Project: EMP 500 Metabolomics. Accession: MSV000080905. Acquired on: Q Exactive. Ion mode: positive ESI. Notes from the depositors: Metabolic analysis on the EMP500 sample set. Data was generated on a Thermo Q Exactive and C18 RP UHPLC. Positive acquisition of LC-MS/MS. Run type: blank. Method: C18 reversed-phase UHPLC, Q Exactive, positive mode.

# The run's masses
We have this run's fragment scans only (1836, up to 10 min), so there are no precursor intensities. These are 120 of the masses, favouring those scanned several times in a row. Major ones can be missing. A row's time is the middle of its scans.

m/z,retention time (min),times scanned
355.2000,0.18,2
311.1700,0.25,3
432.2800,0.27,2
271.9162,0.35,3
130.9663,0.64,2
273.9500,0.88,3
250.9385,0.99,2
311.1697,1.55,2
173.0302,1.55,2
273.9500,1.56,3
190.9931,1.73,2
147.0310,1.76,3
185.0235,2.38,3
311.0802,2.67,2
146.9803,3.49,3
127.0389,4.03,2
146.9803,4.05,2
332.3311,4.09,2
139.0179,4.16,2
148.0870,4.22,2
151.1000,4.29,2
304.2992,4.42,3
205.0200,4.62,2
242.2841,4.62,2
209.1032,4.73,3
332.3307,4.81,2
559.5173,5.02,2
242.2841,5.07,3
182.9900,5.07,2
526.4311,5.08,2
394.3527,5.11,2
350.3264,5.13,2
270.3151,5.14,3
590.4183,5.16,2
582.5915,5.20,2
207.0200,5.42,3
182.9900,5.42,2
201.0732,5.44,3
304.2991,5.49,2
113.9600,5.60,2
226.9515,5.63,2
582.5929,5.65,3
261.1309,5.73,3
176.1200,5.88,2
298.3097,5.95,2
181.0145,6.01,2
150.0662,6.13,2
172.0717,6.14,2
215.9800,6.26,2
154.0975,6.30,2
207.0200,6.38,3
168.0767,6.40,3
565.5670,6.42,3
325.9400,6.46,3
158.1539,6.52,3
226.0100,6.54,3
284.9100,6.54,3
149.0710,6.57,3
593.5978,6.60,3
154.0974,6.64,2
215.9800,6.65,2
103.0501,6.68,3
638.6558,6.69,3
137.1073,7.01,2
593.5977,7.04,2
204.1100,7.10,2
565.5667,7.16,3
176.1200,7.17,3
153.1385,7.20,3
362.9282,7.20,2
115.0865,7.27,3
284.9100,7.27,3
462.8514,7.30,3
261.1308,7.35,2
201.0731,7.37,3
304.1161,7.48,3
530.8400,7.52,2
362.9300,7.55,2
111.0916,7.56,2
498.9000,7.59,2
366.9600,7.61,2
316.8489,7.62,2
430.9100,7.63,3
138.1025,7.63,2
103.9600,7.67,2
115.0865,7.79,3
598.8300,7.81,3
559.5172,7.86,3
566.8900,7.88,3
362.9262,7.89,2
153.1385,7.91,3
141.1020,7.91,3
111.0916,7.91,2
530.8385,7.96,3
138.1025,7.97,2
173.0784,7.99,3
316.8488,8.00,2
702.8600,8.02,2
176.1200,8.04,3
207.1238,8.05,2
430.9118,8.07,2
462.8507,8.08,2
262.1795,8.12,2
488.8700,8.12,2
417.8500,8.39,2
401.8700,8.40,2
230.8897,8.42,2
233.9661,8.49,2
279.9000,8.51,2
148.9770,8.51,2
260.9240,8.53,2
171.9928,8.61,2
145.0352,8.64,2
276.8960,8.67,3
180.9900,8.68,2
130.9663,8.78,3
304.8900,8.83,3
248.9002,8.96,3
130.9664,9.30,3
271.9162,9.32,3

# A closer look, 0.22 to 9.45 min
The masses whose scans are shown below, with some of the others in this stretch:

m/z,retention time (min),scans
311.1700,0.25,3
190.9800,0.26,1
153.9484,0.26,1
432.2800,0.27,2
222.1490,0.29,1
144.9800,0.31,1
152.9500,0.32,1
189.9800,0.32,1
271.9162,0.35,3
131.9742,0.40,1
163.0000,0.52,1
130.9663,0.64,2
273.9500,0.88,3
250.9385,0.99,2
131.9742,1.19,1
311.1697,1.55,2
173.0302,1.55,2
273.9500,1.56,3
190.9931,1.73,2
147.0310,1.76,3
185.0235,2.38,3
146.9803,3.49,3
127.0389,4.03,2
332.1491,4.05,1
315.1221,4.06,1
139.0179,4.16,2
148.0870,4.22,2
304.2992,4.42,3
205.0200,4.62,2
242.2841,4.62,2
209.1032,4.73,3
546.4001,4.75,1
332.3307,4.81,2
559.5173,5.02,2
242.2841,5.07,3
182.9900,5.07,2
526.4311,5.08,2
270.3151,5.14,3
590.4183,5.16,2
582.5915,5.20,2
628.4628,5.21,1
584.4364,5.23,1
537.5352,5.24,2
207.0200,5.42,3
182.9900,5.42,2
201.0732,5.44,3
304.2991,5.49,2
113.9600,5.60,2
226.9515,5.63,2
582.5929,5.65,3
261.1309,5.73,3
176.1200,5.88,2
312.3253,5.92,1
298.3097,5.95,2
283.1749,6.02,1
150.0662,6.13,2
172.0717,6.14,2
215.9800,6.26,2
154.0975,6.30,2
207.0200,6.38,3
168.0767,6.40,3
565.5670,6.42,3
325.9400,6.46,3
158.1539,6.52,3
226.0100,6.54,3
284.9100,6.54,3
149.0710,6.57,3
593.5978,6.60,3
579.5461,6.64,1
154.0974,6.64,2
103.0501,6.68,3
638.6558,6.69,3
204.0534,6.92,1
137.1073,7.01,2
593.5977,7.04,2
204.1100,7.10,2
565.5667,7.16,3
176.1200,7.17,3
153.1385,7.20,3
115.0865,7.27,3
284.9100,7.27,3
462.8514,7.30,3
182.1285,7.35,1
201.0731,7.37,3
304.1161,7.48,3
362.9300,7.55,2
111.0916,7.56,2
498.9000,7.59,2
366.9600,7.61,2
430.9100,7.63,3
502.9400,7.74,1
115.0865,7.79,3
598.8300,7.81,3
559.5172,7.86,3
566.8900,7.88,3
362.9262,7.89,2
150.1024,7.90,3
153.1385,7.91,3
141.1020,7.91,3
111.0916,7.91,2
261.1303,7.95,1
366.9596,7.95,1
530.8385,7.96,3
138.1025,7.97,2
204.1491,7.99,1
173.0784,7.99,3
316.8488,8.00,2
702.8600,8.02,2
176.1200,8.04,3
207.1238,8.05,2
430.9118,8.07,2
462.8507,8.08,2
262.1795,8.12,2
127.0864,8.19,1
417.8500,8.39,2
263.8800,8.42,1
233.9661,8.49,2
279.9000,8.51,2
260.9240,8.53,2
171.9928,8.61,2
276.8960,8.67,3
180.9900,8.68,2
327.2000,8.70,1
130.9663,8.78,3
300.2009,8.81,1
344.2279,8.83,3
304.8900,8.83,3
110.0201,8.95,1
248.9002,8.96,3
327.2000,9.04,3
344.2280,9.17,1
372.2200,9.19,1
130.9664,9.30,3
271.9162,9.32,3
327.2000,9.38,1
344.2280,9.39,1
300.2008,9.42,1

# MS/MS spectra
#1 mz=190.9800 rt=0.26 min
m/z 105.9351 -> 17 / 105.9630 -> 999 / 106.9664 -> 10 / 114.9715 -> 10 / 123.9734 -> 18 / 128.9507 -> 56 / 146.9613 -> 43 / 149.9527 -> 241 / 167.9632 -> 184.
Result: Likely inorganic or metal-containing ion. (p = 0.80)

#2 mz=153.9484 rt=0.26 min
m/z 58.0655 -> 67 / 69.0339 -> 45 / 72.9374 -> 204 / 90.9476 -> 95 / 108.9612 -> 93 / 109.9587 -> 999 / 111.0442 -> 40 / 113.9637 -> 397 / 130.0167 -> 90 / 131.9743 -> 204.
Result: Likely inorganic or metal-containing ion. (p = 0.80)

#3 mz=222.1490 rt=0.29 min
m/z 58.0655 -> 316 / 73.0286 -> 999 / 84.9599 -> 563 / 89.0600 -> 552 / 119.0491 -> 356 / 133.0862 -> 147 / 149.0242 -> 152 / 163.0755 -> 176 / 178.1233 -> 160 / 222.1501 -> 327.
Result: Tentative composition C13H20NO2+. (p = 0.69).
Peak assignments:
222.1501 C13H20NO2+ (precursor)
178.1233 C11H16NO+ (C2H4O lost)
163.0755 C10H11O2+ (C3H9N lost)
119.0491 C8H7O+ (C5H13NO lost)
73.0286 C3H5O2+ (C10H15N lost)
58.0655 C3H8N+ (C10H12O2 lost)

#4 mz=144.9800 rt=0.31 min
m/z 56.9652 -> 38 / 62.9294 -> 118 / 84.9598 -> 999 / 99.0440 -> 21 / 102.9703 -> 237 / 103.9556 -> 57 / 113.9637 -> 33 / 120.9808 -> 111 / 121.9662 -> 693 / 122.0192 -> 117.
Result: Likely inorganic or metal-containing ion. (p = 0.80)

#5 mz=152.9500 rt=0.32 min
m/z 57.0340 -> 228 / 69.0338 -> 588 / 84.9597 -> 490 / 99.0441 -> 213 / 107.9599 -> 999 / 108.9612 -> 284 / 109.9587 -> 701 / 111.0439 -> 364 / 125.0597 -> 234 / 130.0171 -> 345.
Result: Formula: undetermined. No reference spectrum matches.

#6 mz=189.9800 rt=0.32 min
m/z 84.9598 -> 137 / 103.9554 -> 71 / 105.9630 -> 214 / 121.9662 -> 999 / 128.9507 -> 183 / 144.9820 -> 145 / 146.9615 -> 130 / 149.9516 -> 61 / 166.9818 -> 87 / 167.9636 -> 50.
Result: Likely inorganic or metal-containing ion. (p = 0.80)

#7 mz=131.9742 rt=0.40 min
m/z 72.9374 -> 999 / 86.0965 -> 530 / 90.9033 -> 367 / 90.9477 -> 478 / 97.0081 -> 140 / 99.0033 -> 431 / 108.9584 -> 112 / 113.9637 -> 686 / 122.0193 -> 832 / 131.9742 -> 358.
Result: Probably not a sample metabolite as such: iron adduct ion, FeC2H6NO2+. (p = 0.97)

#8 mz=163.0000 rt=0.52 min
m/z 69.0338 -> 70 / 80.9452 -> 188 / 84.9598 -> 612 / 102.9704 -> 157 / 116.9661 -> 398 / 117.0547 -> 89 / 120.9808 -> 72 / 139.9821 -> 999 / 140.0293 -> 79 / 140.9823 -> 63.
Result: Likely inorganic or metal-containing ion. (p = 0.80)

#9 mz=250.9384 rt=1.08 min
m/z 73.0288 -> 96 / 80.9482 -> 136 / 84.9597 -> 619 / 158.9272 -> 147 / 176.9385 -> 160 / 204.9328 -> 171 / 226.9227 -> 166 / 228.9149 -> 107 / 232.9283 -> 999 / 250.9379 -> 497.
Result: Likely inorganic or metal-containing ion. (p = 0.80)

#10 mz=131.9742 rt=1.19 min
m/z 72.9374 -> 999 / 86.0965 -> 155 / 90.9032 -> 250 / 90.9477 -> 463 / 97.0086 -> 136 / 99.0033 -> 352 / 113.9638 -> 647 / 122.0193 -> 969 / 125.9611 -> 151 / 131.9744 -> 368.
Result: Likely inorganic or metal-containing ion. (p = 0.80)

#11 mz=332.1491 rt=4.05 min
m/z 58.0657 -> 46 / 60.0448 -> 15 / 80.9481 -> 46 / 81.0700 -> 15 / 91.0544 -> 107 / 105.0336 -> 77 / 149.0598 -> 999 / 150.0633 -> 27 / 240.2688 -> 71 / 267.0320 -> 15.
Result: Ion C18H22NO5+, likely [M+NH4]+ of C18H18O5; structure open. (p = 0.98).
Peak assignments:
149.0598 C9H9O2+ (C9H13NO3 lost)
105.0336 C7H5O+
91.0544 C7H7+
Structure candidates for C18H18O5 [M+NH4]+, most likely first:
0.32 Diethylene glycol dibenzoate, O=C(OCCOCCOC(=O)c1ccccc1)c1ccccc1
0.04 2-phenyl-2-[(2-phenyl-1,3-dioxolan-2-yl)oxy]-1,3-dioxolane, c1ccc(C2(OC3(c4ccccc4)OCCO3)OCCO2)cc1
0.64 other

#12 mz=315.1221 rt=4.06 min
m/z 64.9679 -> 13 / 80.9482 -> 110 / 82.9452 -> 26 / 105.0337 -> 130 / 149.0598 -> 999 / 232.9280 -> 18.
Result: Appears at about the same time as scan 11, and the two masses fit one molecule, C18H18O5, as [M+NH4]+ there and [M+H]+ here. [M+H]+ of C18H18O5; best candidate, uncertain: Diethylene glycol dibenzoate, O=C(OCCOCCOC(=O)c1ccccc1)c1ccccc1. (p = 0.51).
Peak assignments:
149.0598 C9H9O2+ (C9H10O3 lost)
105.0337 C7H5O+
Structure candidates for C18H18O5 [M+H]+, most likely first:
0.51 Diethylene glycol dibenzoate, O=C(OCCOCCOC(=O)c1ccccc1)c1ccccc1
0.49 other

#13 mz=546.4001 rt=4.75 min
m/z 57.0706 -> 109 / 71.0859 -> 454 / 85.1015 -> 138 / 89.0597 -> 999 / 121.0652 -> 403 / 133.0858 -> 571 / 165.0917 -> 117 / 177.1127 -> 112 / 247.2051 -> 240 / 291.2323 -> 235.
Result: Ion C29H56NO8+, likely [M+NH4]+ of C29H52O8; structure open. (p = 0.97). Class: Phenol ethers.
Peak assignments:
291.2323 C19H31O2+
247.2051 C17H27O+
165.0917 C10H13O2+
121.0652 C8H9O+
85.1015 C6H13+
71.0859 C5H11+
57.0706 C4H9+
Structure candidates for C29H52O8 [M+NH4]+, most likely first:
0.49 CCCCCCCCCc1ccc(OCCOCCOCCOCCOCCOCCOCCO)cc1
0.06 CCCCCCC(C)(C)c1ccc(OCCOCCOCCOCCOCCOCCOCCO)cc1
0.05 CCC(C)CCC(CC)c1ccc(OCCOCCOCCOCCOCCOCCOCCO)cc1
0.03 CC(C)CCCCCCc1ccc(OCCOCCOCCOCCOCCOCCOCCO)cc1
0.37 other

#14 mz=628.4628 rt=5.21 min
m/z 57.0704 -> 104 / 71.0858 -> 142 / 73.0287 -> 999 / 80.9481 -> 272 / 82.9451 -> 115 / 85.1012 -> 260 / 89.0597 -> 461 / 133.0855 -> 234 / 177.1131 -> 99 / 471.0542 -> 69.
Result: Ion C31H66NO11+, likely [M+NH4]+ of C31H62O11; structure open. (p = 0.95).
Peak assignments:
177.1131 C8H17O4+
133.0855 C6H13O3+
89.0597 C4H9O2+
85.1012 C6H13+
73.0287 C3H5O2+
71.0858 C5H11+
57.0704 C4H9+

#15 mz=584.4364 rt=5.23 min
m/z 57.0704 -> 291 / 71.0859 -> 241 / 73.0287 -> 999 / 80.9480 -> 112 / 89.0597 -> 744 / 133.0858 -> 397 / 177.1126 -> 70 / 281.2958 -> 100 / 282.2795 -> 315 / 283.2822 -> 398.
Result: Ion formula C29H62NO10+; adduct and structure open. (p = 0.99). Class: Carboxylic acids and derivatives.
Peak assignments:
282.2795 C18H36NO+
177.1126 C8H17O4+
133.0858 C6H13O3+
89.0597 C4H9O2+
73.0287 C3H5O2+
71.0859 C5H11+
57.0704 C4H9+

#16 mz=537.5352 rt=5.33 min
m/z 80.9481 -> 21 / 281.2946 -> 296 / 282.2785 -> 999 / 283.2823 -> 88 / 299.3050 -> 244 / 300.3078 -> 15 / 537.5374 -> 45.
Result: Ion formula C34H69N2O2+; adduct and structure open. (p = 1.00). Class: Fatty Acyls.
Peak assignments:
537.5374 C34H69N2O2+ (precursor)
299.3050 C18H39N2O+
282.2785 C18H36NO+
281.2946 C18H37N2+

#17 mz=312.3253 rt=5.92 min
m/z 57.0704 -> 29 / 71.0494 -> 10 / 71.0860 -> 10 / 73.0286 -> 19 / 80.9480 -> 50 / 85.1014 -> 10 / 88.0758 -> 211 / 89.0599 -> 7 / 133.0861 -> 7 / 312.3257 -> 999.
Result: Ion C20H42NO+, likely [M+H]+ of C20H41NO; structure open. (p = 0.96).
Peak assignments:
312.3257 C20H42NO+ (precursor)
88.0758 C4H10NO+
85.1014 C6H13+
71.0860 C5H11+
71.0494 C4H7O+
57.0704 C4H9+
Structure candidates for C20H41NO [M+H]+, most likely first:
0.35 N-hexadecylbutanamide, CCCCCCCCCCCCCCCCNC(=O)CCC
0.04 N-hexadecyl-2-methylpropanamide, CCCCCCCCCCCCCCCCNC(=O)C(C)C
0.61 other

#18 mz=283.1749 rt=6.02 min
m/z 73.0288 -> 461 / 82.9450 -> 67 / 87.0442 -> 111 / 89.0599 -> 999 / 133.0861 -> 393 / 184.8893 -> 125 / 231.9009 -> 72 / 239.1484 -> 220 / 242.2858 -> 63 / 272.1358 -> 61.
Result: [M+H]+ of C12H26O7; best candidate, uncertain: Hexaethylene glycol, OCCOCCOCCOCCOCCOCCO. (p = 0.59). Class: Organooxygen compounds.
Peak assignments:
239.1484 C10H23O6+ (C2H4O lost)
133.0861 C6H13O3+ (C6H14O4 lost)
89.0599 C4H9O2+ (C8H18O5 lost)
87.0442 C4H7O2+
73.0288 C3H5O2+
Structure candidates for C12H26O7 [M+H]+, most likely first:
0.59 Hexaethylene glycol, OCCOCCOCCOCCOCCOCCO
0.41 other

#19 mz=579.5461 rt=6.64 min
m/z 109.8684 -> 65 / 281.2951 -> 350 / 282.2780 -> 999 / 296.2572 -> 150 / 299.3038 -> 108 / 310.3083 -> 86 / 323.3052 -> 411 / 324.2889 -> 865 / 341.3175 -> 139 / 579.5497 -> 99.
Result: Ion C36H71N2O3+, likely [M+H]+ of C36H70N2O3; structure open. (p = 0.96). Class: Fatty Acyls.
Peak assignments:
579.5497 C36H71N2O3+ (precursor)
341.3175 C20H41N2O2+
324.2889 C20H38NO2+
323.3052 C20H39N2O+
310.3083 C20H40NO+
299.3038 C18H39N2O+
296.2572 C18H34NO2+
282.2780 C18H36NO+
281.2951 C18H37N2+
Structure candidates for C36H70N2O3 [M+H]+, most likely first:
0.22 CCCCCCCCCCCCCCCC(=O)NCCN(C(C)=O)C(=O)CCCCCCCCCCCCCCC (in silico)
0.78 other

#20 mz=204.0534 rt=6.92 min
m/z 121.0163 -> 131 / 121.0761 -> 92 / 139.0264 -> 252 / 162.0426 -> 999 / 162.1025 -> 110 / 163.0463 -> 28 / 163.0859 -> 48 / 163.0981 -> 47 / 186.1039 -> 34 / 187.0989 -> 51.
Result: Ion C8H11KN3O+, likely [M+K]+ of C8H11N3O; structure open. (p = 0.92). Class: Organonitrogen compounds. This ion alone may not settle the call.
Peak assignments:
162.0426 C6H9KN3+ (C2H2O lost)
139.0264 C4H8KN2O+ (C4H3N lost)
121.0761 C7H9N2+ (CH2KNO lost)
121.0163 C4H6KN2+ (C4H5NO lost)

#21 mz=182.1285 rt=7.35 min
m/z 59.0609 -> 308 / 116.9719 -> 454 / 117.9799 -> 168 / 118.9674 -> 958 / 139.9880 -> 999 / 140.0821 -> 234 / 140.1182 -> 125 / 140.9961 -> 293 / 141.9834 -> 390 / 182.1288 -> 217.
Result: Ion formula C9H16N3O+; adduct and structure open. This ion alone may not settle the call. Much of the strong signal is not assigned to this ion.

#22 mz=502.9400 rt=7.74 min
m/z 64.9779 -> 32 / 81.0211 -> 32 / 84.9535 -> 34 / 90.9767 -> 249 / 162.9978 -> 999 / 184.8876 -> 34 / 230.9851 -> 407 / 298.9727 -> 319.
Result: Likely inorganic or metal-containing ion. (p = 0.80)

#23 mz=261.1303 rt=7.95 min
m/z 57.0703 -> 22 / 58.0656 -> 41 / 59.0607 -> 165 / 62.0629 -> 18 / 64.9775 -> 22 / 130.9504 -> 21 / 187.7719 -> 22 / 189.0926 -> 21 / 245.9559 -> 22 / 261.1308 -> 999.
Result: Tentative composition C10H22NaO6+. This ion alone may not settle the call.

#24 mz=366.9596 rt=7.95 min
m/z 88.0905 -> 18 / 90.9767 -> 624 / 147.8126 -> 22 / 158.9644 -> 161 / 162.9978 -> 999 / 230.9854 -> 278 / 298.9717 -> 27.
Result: Likely inorganic or metal-containing ion. (p = 0.80)

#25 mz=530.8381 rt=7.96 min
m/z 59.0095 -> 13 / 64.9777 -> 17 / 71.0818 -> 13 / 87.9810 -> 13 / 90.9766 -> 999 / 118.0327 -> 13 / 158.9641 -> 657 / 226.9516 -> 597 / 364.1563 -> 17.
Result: Probably not a sample metabolite as such: salt cluster ion, C5H9O12Cl2Na7K+. (p = 0.85)

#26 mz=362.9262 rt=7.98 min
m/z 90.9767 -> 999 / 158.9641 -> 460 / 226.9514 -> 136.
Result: Likely salt cluster ion. (p = 0.94)

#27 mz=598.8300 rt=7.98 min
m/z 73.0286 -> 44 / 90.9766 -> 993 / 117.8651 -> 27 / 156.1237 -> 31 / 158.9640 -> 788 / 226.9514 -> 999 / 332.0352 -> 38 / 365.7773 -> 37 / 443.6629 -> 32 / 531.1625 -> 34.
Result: Likely inorganic or metal-containing ion. (p = 0.80)

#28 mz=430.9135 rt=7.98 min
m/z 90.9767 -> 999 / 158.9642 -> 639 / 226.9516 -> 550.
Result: Likely salt cluster ion. (p = 0.80)

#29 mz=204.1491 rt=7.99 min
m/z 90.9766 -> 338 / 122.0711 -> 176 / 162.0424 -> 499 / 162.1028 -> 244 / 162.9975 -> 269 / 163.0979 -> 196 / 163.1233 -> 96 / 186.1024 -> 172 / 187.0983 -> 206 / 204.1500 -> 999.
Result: Losses from the precursor: C3H6 to 162.1028. Formula: undetermined. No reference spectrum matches.

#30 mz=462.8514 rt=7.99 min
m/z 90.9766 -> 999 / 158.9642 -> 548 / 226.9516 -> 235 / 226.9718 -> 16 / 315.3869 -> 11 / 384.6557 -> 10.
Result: Probably not a sample metabolite as such: salt cluster ion, C4H8O10Cl2Na6K+. (p = 0.87)

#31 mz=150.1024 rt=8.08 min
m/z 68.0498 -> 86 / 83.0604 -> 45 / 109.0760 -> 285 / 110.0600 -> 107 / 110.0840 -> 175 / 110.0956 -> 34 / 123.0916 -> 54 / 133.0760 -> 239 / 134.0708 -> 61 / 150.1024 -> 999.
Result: Ion formula C8H12N3+; adduct and structure open. (p = 1.00).
Peak assignments:
150.1024 C8H12N3+ (precursor)
134.0708 C7H8N3+ (CH4 lost)
133.0760 C8H9N2+ (NH3 lost)
123.0916 C7H11N2+ (HCN lost)
110.0956 C7H12N+ (CN2 lost)
109.0760 C6H9N2+ (C2H3N lost)
83.0604 C4H7N2+ (C4H5N lost)
68.0498 C4H6N+ (C4H6N2 lost)

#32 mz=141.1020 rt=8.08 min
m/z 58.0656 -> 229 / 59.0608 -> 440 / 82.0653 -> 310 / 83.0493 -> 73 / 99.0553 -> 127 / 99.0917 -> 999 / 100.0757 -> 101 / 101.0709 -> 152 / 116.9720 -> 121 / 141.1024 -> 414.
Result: Ion formula C7H13N2O+; adduct and structure open. (p = 1.00).
Peak assignments:
141.1024 C7H13N2O+ (precursor)
101.0709 C4H9N2O+ (C3H4 lost)
100.0757 C5H10NO+ (C2H3N lost)
99.0917 C5H11N2+ (C2H2O lost)
99.0553 C4H7N2O+ (C3H6 lost)
83.0493 C5H7O+ (C2H6N2 lost)
82.0653 C5H8N+ (C2H5NO lost)
59.0608 C2H7N2+ (C5H6O lost)
58.0656 C3H8N+ (C4H5NO lost)

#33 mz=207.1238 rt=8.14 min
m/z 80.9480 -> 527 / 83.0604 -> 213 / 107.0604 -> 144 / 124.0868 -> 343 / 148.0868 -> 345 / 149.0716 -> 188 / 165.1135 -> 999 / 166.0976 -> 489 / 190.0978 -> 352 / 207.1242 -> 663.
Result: Ion formula C10H15N4O+; adduct and structure open. (p = 1.00).
Peak assignments:
207.1242 C10H15N4O+ (precursor)
190.0978 C10H12N3O+ (NH3 lost)
166.0976 C8H12N3O+ (C2H3N lost)
165.1135 C8H13N4+ (C2H2O lost)
149.0716 C8H9N2O+ (C2H6N2 lost)
148.0868 C8H10N3+ (C2H5NO lost)
124.0868 C6H10N3+ (C4H5NO lost)
107.0604 C6H7N2+ (C4H8N2O lost)
83.0604 C4H7N2+ (C6H8N2O lost)

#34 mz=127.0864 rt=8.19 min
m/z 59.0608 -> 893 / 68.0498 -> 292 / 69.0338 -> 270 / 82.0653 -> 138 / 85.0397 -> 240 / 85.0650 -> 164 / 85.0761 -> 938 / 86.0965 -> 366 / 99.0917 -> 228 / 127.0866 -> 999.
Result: Ion C6H11N2O+, likely [M+H]+ of C6H10N2O; structure open. (p = 0.90).
Peak assignments:
127.0866 C6H11N2O+ (precursor)
99.0917 C5H11N2+ (CO lost)
85.0761 C4H9N2+ (C2H2O lost)
85.0650 C5H9O+ (CH2N2 lost)
85.0397 C3H5N2O+ (C3H6 lost)
82.0653 C5H8N+ (CH3NO lost)
69.0338 C4H5O+ (C2H6N2 lost)
68.0498 C4H6N+ (C2H5NO lost)
59.0608 C2H7N2+ (C4H4O lost)
Structure candidates for C6H10N2O [M+H]+, most likely first:
0.23 2,4-dimethyl-4,5-dihydro-1H-pyrimidin-6-one, CC1=NC(C)CC(=O)N1
0.06 2-methyl-1,4,5,6-tetrahydro-1,3-diazepin-7-one, CC1=NCCCC(=O)N1
0.71 other

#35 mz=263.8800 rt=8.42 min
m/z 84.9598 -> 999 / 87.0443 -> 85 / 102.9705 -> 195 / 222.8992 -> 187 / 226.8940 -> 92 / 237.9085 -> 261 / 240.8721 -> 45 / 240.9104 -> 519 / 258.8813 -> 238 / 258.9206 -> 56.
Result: Likely inorganic or metal-containing ion. (p = 0.80)

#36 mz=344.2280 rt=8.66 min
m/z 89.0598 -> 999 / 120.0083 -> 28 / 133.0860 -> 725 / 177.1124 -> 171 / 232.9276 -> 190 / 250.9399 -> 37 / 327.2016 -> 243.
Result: C14H30O8, seen as [M+NH4]+; assigned to heptaethylene glycol, OCCOCCOCCOCCOCCOCCOCCO. (p = 0.95). Class: Organooxygen compounds.
Peak assignments:
327.2016 C14H31O8+ (NH3 lost)
177.1124 C8H17O4+ (*CCOCCOCCOCCO)
133.0860 C6H13O3+ (*CCOCCOCCO)
89.0598 C4H9O2+ (*CCOCCO)
Structure candidates for C14H30O8 [M+NH4]+, most likely first:
0.95 heptaethylene glycol, OCCOCCOCCOCCOCCOCCOCCO
0.05 other

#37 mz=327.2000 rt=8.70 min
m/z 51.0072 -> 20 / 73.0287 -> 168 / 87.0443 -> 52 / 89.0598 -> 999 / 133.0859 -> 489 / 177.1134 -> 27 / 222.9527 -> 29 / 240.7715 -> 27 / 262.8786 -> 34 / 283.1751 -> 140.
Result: heptaethylene glycol, OCCOCCOCCOCCOCCOCCOCCO or a close isomer (C14H30O8, [M+H]+). (p = 0.96). Class: Organooxygen compounds.
Peak assignments:
283.1751 C12H27O7+ (C2H4O lost)
133.0859 C6H13O3+ (C8H18O5 lost)
89.0598 C4H9O2+
87.0443 C4H7O2+
73.0287 C3H5O2+
Structure candidates for C14H30O8 [M+H]+, most likely first:
0.50 heptaethylene glycol, OCCOCCOCCOCCOCCOCCOCCO
0.50 other

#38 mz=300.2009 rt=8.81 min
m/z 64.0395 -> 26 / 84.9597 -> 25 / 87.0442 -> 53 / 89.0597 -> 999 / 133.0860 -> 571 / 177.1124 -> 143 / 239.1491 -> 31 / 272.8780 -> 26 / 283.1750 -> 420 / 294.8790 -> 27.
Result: C12H26O7, seen as [M+NH4]+; assigned to Hexaethylene glycol, OCCOCCOCCOCCOCCOCCO. (p = 0.94). Class: Organooxygen compounds.
Peak assignments:
283.1750 C12H27O7+ (NH3 lost)
133.0860 C6H13O3+ (*CCOCCOCCO)
89.0597 C4H9O2+ (*CCOCCO)
87.0442 C4H7O2+
Structure candidates for C12H26O7 [M+NH4]+, most likely first:
0.94 Hexaethylene glycol, OCCOCCOCCOCCOCCOCCO
0.06 other

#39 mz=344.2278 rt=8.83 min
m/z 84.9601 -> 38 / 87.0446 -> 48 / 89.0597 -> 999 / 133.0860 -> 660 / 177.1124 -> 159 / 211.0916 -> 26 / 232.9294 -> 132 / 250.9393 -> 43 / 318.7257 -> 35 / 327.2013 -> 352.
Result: C14H30O8, seen as [M+NH4]+; assigned to heptaethylene glycol, OCCOCCOCCOCCOCCOCCOCCO. (p = 0.95). Class: Organooxygen compounds.
Peak assignments:
327.2013 C14H31O8+ (NH3 lost)
177.1124 C8H17O4+ (*CCOCCOCCOCCO)
133.0860 C6H13O3+ (*CCOCCOCCO)
89.0597 C4H9O2+ (*CCOCCO)
87.0446 C4H7O2+
Structure candidates for C14H30O8 [M+NH4]+, most likely first:
0.95 heptaethylene glycol, OCCOCCOCCOCCOCCOCCOCCO
0.05 other

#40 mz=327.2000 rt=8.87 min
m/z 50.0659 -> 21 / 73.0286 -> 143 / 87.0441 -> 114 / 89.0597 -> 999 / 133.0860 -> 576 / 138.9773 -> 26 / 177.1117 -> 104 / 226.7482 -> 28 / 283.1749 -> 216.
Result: heptaethylene glycol, OCCOCCOCCOCCOCCOCCOCCO or a close isomer (C14H30O8, [M+H]+). (p = 0.96). Class: Organooxygen compounds.
Peak assignments:
283.1749 C12H27O7+ (C2H4O lost)
177.1117 C8H17O4+ (C6H14O4 lost)
133.0860 C6H13O3+ (C8H18O5 lost)
89.0597 C4H9O2+
87.0441 C4H7O2+
73.0286 C3H5O2+
Structure candidates for C14H30O8 [M+H]+, most likely first:
0.50 heptaethylene glycol, OCCOCCOCCOCCOCCOCCOCCO
0.50 other

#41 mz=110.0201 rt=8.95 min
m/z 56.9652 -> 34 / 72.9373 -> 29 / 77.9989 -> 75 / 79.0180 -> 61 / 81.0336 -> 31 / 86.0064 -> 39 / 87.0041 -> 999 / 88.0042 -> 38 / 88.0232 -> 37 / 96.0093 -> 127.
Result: Likely inorganic or metal-containing ion. A better scan would help confirm this. (p = 0.90)

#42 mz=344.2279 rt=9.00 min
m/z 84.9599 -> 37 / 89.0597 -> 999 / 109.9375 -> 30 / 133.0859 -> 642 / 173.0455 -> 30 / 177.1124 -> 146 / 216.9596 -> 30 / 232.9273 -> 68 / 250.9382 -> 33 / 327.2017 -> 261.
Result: C14H30O8, seen as [M+NH4]+; assigned to heptaethylene glycol, OCCOCCOCCOCCOCCOCCOCCO. (p = 0.94). Class: Organooxygen compounds.
Peak assignments:
327.2017 C14H31O8+ (NH3 lost)
177.1124 C8H17O4+ (*CCOCCOCCOCCO)
133.0859 C6H13O3+ (*CCOCCOCCO)
89.0597 C4H9O2+ (*CCOCCO)
Structure candidates for C14H30O8 [M+NH4]+, most likely first:
0.94 heptaethylene glycol, OCCOCCOCCOCCOCCOCCOCCO
0.06 other

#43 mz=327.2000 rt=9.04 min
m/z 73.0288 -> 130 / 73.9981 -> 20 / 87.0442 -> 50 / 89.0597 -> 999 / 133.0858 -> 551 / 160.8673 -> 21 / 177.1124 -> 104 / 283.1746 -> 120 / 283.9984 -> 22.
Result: heptaethylene glycol, OCCOCCOCCOCCOCCOCCOCCO or a close isomer (C14H30O8, [M+H]+). (p = 0.96). Class: Organooxygen compounds.
Peak assignments:
283.1746 C12H27O7+ (C2H4O lost)
177.1124 C8H17O4+ (C6H14O4 lost)
133.0858 C6H13O3+ (C8H18O5 lost)
89.0597 C4H9O2+
87.0442 C4H7O2+
73.0288 C3H5O2+
Structure candidates for C14H30O8 [M+H]+, most likely first:
0.50 heptaethylene glycol, OCCOCCOCCOCCOCCOCCOCCO
0.50 other

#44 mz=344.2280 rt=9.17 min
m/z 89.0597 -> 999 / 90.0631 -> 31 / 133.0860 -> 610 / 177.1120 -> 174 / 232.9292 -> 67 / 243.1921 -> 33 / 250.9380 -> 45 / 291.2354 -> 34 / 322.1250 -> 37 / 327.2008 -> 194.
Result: C14H30O8, seen as [M+NH4]+; assigned to heptaethylene glycol, OCCOCCOCCOCCOCCOCCOCCO. (p = 0.94). Class: Organooxygen compounds.
Peak assignments:
327.2008 C14H31O8+ (NH3 lost)
177.1120 C8H17O4+ (*CCOCCOCCOCCO)
133.0860 C6H13O3+ (*CCOCCOCCO)
89.0597 C4H9O2+ (*CCOCCO)
Structure candidates for C14H30O8 [M+NH4]+, most likely first:
0.94 heptaethylene glycol, OCCOCCOCCOCCOCCOCCOCCO
0.06 other

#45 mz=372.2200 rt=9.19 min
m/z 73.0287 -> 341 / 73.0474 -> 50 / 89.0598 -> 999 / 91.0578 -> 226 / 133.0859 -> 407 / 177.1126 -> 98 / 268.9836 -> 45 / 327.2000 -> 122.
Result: Ion C15H34NO9+, likely [M+NH4]+ of C15H30O9; structure open. (p = 0.97). Class: Carboxylic acids and derivatives.
Peak assignments:
327.2000 C14H31O8+ (CH3NO lost)
177.1126 C8H17O4+ (C7H17NO5 lost)
133.0859 C6H13O3+
89.0598 C4H9O2+
73.0287 C3H5O2+
Structure candidates for C15H30O9 [M+NH4]+, most likely first:
0.22 O=COCCOCCOCCOCCOCCOCCOCCO (in silico)
0.05 O=C(O)CCOCCOCCOCCOCCOCCOCCO
0.73 other

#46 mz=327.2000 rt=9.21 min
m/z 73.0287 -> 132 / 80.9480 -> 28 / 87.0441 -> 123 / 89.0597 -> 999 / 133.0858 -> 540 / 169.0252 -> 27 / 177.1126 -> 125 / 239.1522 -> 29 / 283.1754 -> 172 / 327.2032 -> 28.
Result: heptaethylene glycol, OCCOCCOCCOCCOCCOCCOCCO or a close isomer (C14H30O8, [M+H]+). (p = 0.96). Class: Organooxygen compounds.
Peak assignments:
327.2032 C14H31O8+ (precursor)
283.1754 C12H27O7+ (C2H4O lost)
177.1126 C8H17O4+ (C6H14O4 lost)
133.0858 C6H13O3+ (C8H18O5 lost)
89.0597 C4H9O2+
87.0441 C4H7O2+
73.0287 C3H5O2+
Structure candidates for C14H30O8 [M+H]+, most likely first:
0.50 heptaethylene glycol, OCCOCCOCCOCCOCCOCCOCCO
0.50 other

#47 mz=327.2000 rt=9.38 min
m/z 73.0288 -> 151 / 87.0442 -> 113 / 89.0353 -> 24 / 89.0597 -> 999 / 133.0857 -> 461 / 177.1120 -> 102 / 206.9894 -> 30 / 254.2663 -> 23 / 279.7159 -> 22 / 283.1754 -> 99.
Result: heptaethylene glycol, OCCOCCOCCOCCOCCOCCOCCO or a close isomer (C14H30O8, [M+H]+). (p = 0.96). Class: Organooxygen compounds.
Peak assignments:
283.1754 C12H27O7+ (C2H4O lost)
177.1120 C8H17O4+ (C6H14O4 lost)
133.0857 C6H13O3+ (C8H18O5 lost)
89.0597 C4H9O2+
87.0442 C4H7O2+
73.0288 C3H5O2+
Structure candidates for C14H30O8 [M+H]+, most likely first:
0.50 heptaethylene glycol, OCCOCCOCCOCCOCCOCCOCCO
0.50 other

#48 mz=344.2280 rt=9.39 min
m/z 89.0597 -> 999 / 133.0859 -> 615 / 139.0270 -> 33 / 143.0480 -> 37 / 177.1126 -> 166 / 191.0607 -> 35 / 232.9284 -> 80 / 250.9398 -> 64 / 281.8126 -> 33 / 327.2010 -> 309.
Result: C14H30O8, seen as [M+NH4]+; assigned to heptaethylene glycol, OCCOCCOCCOCCOCCOCCOCCO. (p = 0.94). Class: Organooxygen compounds.
Peak assignments:
327.2010 C14H31O8+ (NH3 lost)
177.1126 C8H17O4+ (*CCOCCOCCOCCO)
133.0859 C6H13O3+ (*CCOCCOCCO)
89.0597 C4H9O2+ (*CCOCCO)
Structure candidates for C14H30O8 [M+NH4]+, most likely first:
0.94 heptaethylene glycol, OCCOCCOCCOCCOCCOCCOCCO
0.06 other

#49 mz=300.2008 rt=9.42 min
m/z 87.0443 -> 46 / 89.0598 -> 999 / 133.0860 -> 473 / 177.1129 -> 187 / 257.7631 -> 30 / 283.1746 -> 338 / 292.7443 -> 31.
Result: C12H26O7, seen as [M+NH4]+; assigned to Hexaethylene glycol, OCCOCCOCCOCCOCCOCCO. (p = 0.94). Class: Organooxygen compounds.
Peak assignments:
283.1746 C12H27O7+ (NH3 lost)
133.0860 C6H13O3+ (*CCOCCOCCO)
89.0598 C4H9O2+ (*CCOCCO)
87.0443 C4H7O2+
Structure candidates for C12H26O7 [M+NH4]+, most likely first:
0.94 Hexaethylene glycol, OCCOCCOCCOCCOCCOCCO
0.06 other

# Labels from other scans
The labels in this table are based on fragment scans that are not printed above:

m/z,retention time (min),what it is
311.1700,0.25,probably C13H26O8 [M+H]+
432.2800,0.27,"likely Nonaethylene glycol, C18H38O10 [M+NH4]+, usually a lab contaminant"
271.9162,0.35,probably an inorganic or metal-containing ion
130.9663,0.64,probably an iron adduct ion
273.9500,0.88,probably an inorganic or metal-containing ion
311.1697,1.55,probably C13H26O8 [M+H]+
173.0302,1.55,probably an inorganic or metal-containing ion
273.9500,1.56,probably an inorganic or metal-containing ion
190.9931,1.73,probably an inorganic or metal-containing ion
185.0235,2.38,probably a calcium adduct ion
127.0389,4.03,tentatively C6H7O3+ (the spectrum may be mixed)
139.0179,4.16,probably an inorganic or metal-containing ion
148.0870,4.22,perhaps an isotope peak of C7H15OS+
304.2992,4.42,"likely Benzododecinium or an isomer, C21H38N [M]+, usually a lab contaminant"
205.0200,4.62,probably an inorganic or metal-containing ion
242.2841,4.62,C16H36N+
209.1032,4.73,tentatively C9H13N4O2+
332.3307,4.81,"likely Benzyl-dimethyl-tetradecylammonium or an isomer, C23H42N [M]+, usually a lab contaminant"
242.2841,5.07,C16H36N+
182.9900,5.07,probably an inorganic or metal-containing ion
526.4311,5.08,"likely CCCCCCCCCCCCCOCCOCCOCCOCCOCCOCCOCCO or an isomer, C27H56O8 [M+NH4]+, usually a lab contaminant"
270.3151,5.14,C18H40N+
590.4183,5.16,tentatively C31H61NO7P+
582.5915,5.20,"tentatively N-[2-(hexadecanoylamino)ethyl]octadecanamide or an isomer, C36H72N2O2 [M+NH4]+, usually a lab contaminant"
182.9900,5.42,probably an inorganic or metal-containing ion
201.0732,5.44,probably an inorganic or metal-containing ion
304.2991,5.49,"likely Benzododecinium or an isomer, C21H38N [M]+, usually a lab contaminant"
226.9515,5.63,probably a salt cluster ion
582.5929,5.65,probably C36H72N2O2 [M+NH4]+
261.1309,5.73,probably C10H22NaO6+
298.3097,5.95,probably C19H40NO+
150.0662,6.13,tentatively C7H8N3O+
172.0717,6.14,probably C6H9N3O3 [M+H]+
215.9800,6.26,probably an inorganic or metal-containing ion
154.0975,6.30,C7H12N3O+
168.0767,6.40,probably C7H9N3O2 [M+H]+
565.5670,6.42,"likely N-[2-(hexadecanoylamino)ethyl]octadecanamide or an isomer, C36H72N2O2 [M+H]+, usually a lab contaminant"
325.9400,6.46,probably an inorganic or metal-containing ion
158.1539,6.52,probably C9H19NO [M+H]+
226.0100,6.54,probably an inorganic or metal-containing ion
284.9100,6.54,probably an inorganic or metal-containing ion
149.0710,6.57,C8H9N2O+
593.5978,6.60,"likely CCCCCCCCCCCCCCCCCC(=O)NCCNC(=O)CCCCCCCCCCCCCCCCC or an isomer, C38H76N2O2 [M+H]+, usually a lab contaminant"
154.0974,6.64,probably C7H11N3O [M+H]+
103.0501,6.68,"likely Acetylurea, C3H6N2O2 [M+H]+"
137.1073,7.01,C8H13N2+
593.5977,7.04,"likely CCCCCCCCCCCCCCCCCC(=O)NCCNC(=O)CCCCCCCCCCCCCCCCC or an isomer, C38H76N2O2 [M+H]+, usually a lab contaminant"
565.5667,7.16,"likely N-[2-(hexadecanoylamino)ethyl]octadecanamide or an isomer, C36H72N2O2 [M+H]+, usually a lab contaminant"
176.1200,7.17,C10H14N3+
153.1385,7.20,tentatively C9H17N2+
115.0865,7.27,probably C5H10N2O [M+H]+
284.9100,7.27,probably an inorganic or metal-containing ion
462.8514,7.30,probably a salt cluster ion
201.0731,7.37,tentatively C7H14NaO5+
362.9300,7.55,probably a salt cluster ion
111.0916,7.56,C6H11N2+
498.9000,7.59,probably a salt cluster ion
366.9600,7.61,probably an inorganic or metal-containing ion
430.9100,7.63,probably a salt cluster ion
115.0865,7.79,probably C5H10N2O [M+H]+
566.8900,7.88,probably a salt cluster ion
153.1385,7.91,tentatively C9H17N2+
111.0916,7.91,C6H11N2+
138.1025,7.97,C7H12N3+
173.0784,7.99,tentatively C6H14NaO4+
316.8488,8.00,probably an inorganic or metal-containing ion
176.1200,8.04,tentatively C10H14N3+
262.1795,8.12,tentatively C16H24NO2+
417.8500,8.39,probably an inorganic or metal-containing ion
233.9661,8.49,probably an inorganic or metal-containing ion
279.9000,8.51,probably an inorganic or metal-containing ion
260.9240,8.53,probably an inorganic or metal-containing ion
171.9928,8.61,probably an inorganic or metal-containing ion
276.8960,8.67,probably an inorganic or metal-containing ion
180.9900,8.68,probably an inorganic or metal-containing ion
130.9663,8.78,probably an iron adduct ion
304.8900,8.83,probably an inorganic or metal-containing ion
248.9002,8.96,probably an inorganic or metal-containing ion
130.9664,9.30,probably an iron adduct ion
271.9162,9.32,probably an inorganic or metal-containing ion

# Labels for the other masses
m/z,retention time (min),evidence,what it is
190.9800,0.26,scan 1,probably an inorganic or metal-containing ion
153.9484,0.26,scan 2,probably an inorganic or metal-containing ion
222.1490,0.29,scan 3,tentatively C13H20NO2+
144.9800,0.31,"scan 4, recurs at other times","probably an inorganic or metal-containing ion (perhaps background, or a peak's tail)"
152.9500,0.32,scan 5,not assigned
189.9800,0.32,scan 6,probably an inorganic or metal-containing ion
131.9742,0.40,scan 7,probably an iron adduct ion
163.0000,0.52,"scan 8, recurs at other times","probably an inorganic or metal-containing ion (perhaps background, or a peak's tail)"
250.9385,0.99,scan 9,probably an inorganic or metal-containing ion
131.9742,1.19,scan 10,probably an inorganic or metal-containing ion
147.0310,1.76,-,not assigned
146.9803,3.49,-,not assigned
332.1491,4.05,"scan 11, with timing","probably [M+NH4]+ of the molecule that gives 315.1221 (tentatively Diethylene glycol dibenzoate), usually a lab contaminant"
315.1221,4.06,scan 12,"tentatively Diethylene glycol dibenzoate, C18H18O5 [M+H]+, usually a lab contaminant"
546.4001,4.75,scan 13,probably C29H52O8 [M+NH4]+
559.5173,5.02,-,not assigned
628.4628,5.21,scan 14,"probably C31H62O11 [M+NH4]+, in a PEG-type series, so probably a contaminant"
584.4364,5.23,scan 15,"C29H62NO10+, in a PEG-type series, so probably a contaminant"
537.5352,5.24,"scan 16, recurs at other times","C34H69N2O2+ (perhaps background, or a peak's tail)"
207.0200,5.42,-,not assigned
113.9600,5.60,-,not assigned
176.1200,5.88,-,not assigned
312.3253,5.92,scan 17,probably C20H41NO [M+H]+
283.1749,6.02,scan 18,"tentatively Hexaethylene glycol, C12H26O7 [M+H]+, usually a lab contaminant"
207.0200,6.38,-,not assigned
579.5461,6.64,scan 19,probably C36H70N2O3 [M+H]+
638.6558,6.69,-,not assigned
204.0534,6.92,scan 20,probably C8H11N3O [M+K]+
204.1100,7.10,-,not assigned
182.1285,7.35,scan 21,probably C9H16N3O+ (the spectrum may be mixed)
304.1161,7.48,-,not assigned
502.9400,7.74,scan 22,probably an inorganic or metal-containing ion
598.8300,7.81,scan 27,probably an inorganic or metal-containing ion
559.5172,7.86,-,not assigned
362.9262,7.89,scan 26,probably a salt cluster ion
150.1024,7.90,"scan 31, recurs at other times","C8H12N3+ (perhaps background, or a peak's tail)"
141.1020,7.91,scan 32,C7H13N2O+
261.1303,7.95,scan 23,tentatively C10H22NaO6+
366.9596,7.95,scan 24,probably an inorganic or metal-containing ion
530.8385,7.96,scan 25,probably a salt cluster ion
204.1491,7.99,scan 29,not assigned
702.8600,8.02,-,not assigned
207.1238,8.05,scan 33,C10H15N4O+
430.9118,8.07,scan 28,probably a salt cluster ion
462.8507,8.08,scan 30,probably a salt cluster ion
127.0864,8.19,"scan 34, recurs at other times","probably C6H10N2O [M+H]+ (perhaps background, or a peak's tail)"
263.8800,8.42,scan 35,probably an inorganic or metal-containing ion
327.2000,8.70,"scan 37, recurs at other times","heptaethylene glycol or an isomer, C14H30O8 [M+H]+, usually a lab contaminant (perhaps background, or a peak's tail)"
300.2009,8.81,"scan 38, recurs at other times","Hexaethylene glycol, C12H26O7 [M+NH4]+, usually a lab contaminant (perhaps background, or a peak's tail)"
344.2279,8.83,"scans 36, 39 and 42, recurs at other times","heptaethylene glycol, C14H30O8 [M+NH4]+, usually a lab contaminant (perhaps background, or a peak's tail)"
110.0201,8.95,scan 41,probably an inorganic or metal-containing ion
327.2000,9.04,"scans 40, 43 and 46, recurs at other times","heptaethylene glycol or an isomer, C14H30O8 [M+H]+, usually a lab contaminant (perhaps background, or a peak's tail)"
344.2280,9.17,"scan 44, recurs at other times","heptaethylene glycol, C14H30O8 [M+NH4]+, usually a lab contaminant (perhaps background, or a peak's tail)"
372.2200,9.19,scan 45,probably C15H30O9 [M+NH4]+
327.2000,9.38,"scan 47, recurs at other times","heptaethylene glycol or an isomer, C14H30O8 [M+H]+, usually a lab contaminant (perhaps background, or a peak's tail)"
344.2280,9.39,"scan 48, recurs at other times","heptaethylene glycol, C14H30O8 [M+NH4]+, usually a lab contaminant (perhaps background, or a peak's tail)"
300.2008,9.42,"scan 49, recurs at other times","Hexaethylene glycol, C12H26O7 [M+NH4]+, usually a lab contaminant (perhaps background, or a peak's tail)"

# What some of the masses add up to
- At 4.06 min, 2 masses probably come from one molecule, tentatively Diethylene glycol dibenzoate (C18H18O5), usually a lab contaminant: 315.1221 [M+H]+ and 332.1491 [M+NH4]+.